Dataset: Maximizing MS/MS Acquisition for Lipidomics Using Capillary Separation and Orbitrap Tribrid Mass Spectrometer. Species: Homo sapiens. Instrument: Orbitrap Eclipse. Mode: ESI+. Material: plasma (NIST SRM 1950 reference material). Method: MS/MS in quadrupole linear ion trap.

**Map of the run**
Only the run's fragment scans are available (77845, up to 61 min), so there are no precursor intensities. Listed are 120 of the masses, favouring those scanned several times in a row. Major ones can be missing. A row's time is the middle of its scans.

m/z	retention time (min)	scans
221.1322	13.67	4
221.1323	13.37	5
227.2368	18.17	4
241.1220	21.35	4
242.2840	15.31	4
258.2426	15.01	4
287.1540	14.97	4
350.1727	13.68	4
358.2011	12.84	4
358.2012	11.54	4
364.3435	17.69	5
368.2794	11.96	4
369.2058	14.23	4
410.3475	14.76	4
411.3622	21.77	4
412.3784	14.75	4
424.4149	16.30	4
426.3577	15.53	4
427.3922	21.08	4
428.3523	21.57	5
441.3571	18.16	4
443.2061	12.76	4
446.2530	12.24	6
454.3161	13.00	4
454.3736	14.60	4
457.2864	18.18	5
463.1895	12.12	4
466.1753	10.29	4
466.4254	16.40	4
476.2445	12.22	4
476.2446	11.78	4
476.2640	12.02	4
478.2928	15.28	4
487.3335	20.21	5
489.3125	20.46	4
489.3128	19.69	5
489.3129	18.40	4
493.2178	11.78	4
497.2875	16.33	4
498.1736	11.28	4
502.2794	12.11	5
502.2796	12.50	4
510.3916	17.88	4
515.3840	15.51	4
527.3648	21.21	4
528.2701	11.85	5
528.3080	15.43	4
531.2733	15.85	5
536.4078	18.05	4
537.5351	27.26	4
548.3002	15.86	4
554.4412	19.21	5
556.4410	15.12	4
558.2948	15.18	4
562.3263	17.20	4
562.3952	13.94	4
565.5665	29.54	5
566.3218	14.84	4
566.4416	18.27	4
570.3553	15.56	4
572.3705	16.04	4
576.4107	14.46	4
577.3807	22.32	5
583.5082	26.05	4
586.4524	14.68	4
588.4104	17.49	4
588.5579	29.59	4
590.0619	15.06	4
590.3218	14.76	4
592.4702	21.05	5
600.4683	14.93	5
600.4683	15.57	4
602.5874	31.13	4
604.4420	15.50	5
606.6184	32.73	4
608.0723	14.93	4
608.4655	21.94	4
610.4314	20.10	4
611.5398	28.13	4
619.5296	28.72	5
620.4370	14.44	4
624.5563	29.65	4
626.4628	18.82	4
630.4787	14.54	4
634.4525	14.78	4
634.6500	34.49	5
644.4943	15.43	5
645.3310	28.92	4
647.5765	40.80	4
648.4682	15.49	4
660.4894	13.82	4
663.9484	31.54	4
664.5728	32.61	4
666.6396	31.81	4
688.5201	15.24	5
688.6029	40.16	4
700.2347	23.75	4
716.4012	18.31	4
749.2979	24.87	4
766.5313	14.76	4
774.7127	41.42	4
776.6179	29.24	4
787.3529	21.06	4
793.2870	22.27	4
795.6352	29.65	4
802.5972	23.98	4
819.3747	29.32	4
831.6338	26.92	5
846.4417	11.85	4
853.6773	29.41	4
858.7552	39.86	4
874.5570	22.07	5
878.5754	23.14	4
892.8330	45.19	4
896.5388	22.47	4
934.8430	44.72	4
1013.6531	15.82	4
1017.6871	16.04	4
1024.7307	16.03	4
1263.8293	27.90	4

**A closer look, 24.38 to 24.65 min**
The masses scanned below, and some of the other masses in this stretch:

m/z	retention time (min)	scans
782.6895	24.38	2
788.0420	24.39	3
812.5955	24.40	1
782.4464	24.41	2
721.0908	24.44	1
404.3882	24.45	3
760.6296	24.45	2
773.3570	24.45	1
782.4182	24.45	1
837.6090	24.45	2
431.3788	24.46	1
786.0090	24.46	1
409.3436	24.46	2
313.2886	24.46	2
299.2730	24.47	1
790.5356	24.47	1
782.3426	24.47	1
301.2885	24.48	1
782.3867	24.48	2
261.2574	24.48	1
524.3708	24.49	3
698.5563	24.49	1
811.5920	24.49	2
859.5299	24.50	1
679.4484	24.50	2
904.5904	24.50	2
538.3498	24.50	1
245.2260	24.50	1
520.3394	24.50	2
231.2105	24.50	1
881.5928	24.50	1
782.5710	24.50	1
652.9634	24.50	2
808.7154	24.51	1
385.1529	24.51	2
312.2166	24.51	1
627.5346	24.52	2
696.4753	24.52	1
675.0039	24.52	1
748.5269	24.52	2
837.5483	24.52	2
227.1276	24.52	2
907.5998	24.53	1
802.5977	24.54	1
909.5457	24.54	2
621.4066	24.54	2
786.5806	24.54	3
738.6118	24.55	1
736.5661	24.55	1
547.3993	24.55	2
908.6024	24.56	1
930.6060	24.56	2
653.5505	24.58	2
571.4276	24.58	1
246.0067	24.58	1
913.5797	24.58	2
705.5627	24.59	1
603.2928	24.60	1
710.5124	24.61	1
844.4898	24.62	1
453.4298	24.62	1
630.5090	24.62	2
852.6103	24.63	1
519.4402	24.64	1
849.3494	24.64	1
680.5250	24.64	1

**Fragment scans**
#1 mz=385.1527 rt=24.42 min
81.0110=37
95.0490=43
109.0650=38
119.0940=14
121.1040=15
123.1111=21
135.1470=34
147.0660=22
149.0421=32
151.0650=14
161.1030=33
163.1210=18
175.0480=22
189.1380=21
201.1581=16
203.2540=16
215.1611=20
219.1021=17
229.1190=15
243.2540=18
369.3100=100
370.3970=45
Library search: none. No formula scored well.

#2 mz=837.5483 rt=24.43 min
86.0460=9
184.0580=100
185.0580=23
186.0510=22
Tentative composition C43H82O13P+. Likely class: Glycerophospholipids. This scan alone may not settle the call.
Peak assignments:
  m/z 186.0510 C8H10O5+•

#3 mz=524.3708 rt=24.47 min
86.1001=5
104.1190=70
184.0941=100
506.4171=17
Tentative composition C26H55NO7P+. This scan alone may not settle the call.

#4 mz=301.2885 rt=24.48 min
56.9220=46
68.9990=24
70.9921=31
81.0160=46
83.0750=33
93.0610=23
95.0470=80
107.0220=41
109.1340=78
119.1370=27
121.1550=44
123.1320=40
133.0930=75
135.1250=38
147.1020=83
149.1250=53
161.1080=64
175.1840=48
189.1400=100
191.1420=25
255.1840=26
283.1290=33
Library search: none. No formula scored well.

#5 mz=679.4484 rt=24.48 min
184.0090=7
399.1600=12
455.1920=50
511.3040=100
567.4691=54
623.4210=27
Tentative composition C42H64O5P+. This scan alone may not settle the call. Much of the strong signal is not assigned to this ion.

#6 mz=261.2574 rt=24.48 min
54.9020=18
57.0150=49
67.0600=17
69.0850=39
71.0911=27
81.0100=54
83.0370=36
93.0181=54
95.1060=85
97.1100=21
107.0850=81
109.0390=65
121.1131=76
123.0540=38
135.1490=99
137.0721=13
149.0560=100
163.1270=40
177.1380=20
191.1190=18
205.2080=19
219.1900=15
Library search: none. No formula scored well.

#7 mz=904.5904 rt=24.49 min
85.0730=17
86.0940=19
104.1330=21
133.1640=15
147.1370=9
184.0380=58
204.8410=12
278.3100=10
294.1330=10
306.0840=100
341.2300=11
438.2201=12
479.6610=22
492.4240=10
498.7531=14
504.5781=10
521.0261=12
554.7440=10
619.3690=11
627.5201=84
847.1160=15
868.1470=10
Tentative composition C47H87NO13P+.

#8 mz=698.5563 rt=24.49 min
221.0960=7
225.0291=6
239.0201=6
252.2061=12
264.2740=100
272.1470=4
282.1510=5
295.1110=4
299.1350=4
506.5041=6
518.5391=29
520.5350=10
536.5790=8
Tentative composition C40H76NO8+. Much of the strong signal is not assigned to this ion.

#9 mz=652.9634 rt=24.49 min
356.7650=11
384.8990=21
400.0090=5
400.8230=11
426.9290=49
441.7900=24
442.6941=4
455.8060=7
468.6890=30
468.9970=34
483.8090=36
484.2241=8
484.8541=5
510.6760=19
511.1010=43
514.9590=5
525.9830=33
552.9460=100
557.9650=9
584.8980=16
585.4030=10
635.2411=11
Reads as inorganic or metal-containing ion.

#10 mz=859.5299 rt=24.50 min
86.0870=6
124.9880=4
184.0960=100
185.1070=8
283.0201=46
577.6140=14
Tentative composition C43H81NaO13P+. Another ion of the same compound would help confirm this. Much of the strong signal is not assigned to this ion.

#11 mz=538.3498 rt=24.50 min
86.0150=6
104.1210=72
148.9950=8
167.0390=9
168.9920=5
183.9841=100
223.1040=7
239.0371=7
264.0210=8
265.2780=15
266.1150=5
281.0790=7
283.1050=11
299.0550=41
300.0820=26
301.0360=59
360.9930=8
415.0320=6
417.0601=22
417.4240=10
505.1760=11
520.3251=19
Tentative composition C26H53NO8P+. Another ion of the same compound would help confirm this. Much of the strong signal is not assigned to this ion.

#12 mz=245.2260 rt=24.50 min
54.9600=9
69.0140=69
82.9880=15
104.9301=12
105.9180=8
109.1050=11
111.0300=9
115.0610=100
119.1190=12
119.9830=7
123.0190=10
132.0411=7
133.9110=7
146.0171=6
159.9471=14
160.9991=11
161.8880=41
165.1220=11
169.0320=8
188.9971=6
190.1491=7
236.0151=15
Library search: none. No formula scored well.

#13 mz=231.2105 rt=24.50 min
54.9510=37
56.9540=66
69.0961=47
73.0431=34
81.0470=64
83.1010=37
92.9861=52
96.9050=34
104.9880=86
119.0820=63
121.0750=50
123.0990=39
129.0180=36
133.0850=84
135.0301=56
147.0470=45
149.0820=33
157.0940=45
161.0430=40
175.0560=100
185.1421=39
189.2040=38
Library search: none. No formula scored well.

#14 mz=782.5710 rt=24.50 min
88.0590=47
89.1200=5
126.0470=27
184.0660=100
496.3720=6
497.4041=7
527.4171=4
Tentative composition C44H81NO8P+. Another ion of the same compound would help confirm this.

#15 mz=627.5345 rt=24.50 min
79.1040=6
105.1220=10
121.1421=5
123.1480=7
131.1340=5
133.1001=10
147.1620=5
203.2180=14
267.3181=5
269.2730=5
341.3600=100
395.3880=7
Tentative composition C41H71O4+. Much of the strong signal is not assigned to this ion.

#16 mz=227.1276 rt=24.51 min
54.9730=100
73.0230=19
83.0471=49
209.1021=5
Ion formula C12H19O4+; adduct and structure open. This scan alone may not settle the call. Much of the strong signal is not assigned to this ion.

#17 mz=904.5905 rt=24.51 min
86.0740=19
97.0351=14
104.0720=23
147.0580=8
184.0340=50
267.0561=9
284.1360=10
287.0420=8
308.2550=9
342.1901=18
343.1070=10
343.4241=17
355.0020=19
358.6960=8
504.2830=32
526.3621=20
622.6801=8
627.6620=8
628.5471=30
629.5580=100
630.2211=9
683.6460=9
Tentative composition C47H87NO13P+.
Peak assignments:
  m/z 342.1901 C17H28NO6+
  m/z 504.2830 C25H45O8P+•
  m/z 628.5471 C37H74NO6+

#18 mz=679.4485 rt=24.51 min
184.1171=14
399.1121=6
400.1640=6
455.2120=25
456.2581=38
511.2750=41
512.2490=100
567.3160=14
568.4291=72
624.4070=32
Tentative composition C42H64O5P+. This scan alone may not settle the call. Much of the strong signal is not assigned to this ion.

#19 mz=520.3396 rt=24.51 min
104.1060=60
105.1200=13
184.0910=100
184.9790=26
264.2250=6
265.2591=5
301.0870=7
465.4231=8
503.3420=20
Likely formula C26H50NO7P ([M+H]+, ion C26H51NO7P+). Much of the strong signal is not assigned to this ion.

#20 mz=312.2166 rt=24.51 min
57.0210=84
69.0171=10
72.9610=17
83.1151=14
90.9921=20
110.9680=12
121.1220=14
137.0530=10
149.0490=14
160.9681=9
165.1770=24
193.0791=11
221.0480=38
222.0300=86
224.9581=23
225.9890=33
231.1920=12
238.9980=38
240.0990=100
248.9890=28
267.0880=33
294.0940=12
Tentative composition C17H30NO4+. Much of the strong signal is not assigned to this ion.

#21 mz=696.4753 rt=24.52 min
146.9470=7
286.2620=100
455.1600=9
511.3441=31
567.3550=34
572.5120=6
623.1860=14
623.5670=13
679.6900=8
Tentative composition C42H67NO5P+. Another ion of the same compound would help confirm this. Much of the strong signal is not assigned to this ion.

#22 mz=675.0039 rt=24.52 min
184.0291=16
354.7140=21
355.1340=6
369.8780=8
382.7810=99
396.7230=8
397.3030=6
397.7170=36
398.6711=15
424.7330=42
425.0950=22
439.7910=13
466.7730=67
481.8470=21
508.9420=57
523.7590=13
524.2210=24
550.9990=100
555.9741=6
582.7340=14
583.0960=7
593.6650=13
Reads as inorganic or metal-containing ion.

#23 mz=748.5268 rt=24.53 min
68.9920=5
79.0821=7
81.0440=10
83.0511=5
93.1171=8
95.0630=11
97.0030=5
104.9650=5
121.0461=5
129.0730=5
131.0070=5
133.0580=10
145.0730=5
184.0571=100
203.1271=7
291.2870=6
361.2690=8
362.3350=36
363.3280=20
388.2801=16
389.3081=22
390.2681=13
Ion formula C43H75NO7P+; adduct and structure open. This scan alone may not settle the call.

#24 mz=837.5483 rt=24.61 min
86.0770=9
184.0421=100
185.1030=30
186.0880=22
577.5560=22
Tentative composition C43H82O13P+. This scan alone may not settle the call.

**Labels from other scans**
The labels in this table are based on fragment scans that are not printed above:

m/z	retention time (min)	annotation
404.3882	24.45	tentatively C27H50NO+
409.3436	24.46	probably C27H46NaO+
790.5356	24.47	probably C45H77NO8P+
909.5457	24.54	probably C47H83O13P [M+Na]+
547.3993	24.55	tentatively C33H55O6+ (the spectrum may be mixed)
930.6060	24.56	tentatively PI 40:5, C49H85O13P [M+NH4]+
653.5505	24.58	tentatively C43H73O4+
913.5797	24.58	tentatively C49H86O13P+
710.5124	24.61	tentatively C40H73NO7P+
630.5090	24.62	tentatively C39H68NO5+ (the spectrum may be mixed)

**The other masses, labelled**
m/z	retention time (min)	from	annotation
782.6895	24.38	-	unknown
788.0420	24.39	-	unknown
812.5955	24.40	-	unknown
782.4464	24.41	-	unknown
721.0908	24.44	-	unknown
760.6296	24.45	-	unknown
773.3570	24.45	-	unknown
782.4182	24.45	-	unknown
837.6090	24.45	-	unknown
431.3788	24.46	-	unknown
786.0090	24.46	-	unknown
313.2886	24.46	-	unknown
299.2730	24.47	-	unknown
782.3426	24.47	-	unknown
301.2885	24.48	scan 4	unknown
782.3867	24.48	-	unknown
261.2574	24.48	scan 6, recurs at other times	unknown (perhaps background, or a peak's tail)
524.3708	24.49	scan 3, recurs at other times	tentatively C26H55NO7P+ (perhaps background, or a peak's tail)
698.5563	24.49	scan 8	tentatively C40H76NO8+ (the spectrum may be mixed)
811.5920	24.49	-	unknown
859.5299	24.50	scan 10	tentatively C43H81NaO13P+ (the spectrum may be mixed)
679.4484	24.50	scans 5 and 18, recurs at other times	tentatively C42H64O5P+ (the spectrum may be mixed) (perhaps background, or a peak's tail)
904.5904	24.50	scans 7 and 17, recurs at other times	tentatively C47H87NO13P+ (perhaps background, or a peak's tail)
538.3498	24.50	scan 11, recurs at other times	tentatively C26H53NO8P+ (the spectrum may be mixed) (perhaps background, or a peak's tail)
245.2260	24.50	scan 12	unknown
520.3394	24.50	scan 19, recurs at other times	probably C26H50NO7P [M+H]+ (the spectrum may be mixed) (perhaps background, or a peak's tail)
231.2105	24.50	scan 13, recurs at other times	unknown (perhaps background, or a peak's tail)
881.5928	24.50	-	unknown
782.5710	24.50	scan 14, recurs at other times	tentatively C44H81NO8P+ (perhaps background, or a peak's tail)
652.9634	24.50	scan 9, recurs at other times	probably an inorganic or metal-containing ion (perhaps background, or a peak's tail)
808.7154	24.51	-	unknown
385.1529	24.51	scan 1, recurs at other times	unknown (perhaps background, or a peak's tail)
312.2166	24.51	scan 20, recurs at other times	tentatively C17H30NO4+ (the spectrum may be mixed) (perhaps background, or a peak's tail)
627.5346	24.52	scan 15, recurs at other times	tentatively C41H71O4+ (the spectrum may be mixed) (perhaps background, or a peak's tail)
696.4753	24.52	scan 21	tentatively C42H67NO5P+ (the spectrum may be mixed)
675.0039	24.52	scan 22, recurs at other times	probably an inorganic or metal-containing ion (perhaps background, or a peak's tail)
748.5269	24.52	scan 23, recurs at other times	probably C43H75NO7P+ (perhaps background, or a peak's tail)
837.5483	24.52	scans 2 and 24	tentatively C43H82O13P+
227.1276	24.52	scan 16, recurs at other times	probably C12H19O4+ (the spectrum may be mixed) (perhaps background, or a peak's tail)
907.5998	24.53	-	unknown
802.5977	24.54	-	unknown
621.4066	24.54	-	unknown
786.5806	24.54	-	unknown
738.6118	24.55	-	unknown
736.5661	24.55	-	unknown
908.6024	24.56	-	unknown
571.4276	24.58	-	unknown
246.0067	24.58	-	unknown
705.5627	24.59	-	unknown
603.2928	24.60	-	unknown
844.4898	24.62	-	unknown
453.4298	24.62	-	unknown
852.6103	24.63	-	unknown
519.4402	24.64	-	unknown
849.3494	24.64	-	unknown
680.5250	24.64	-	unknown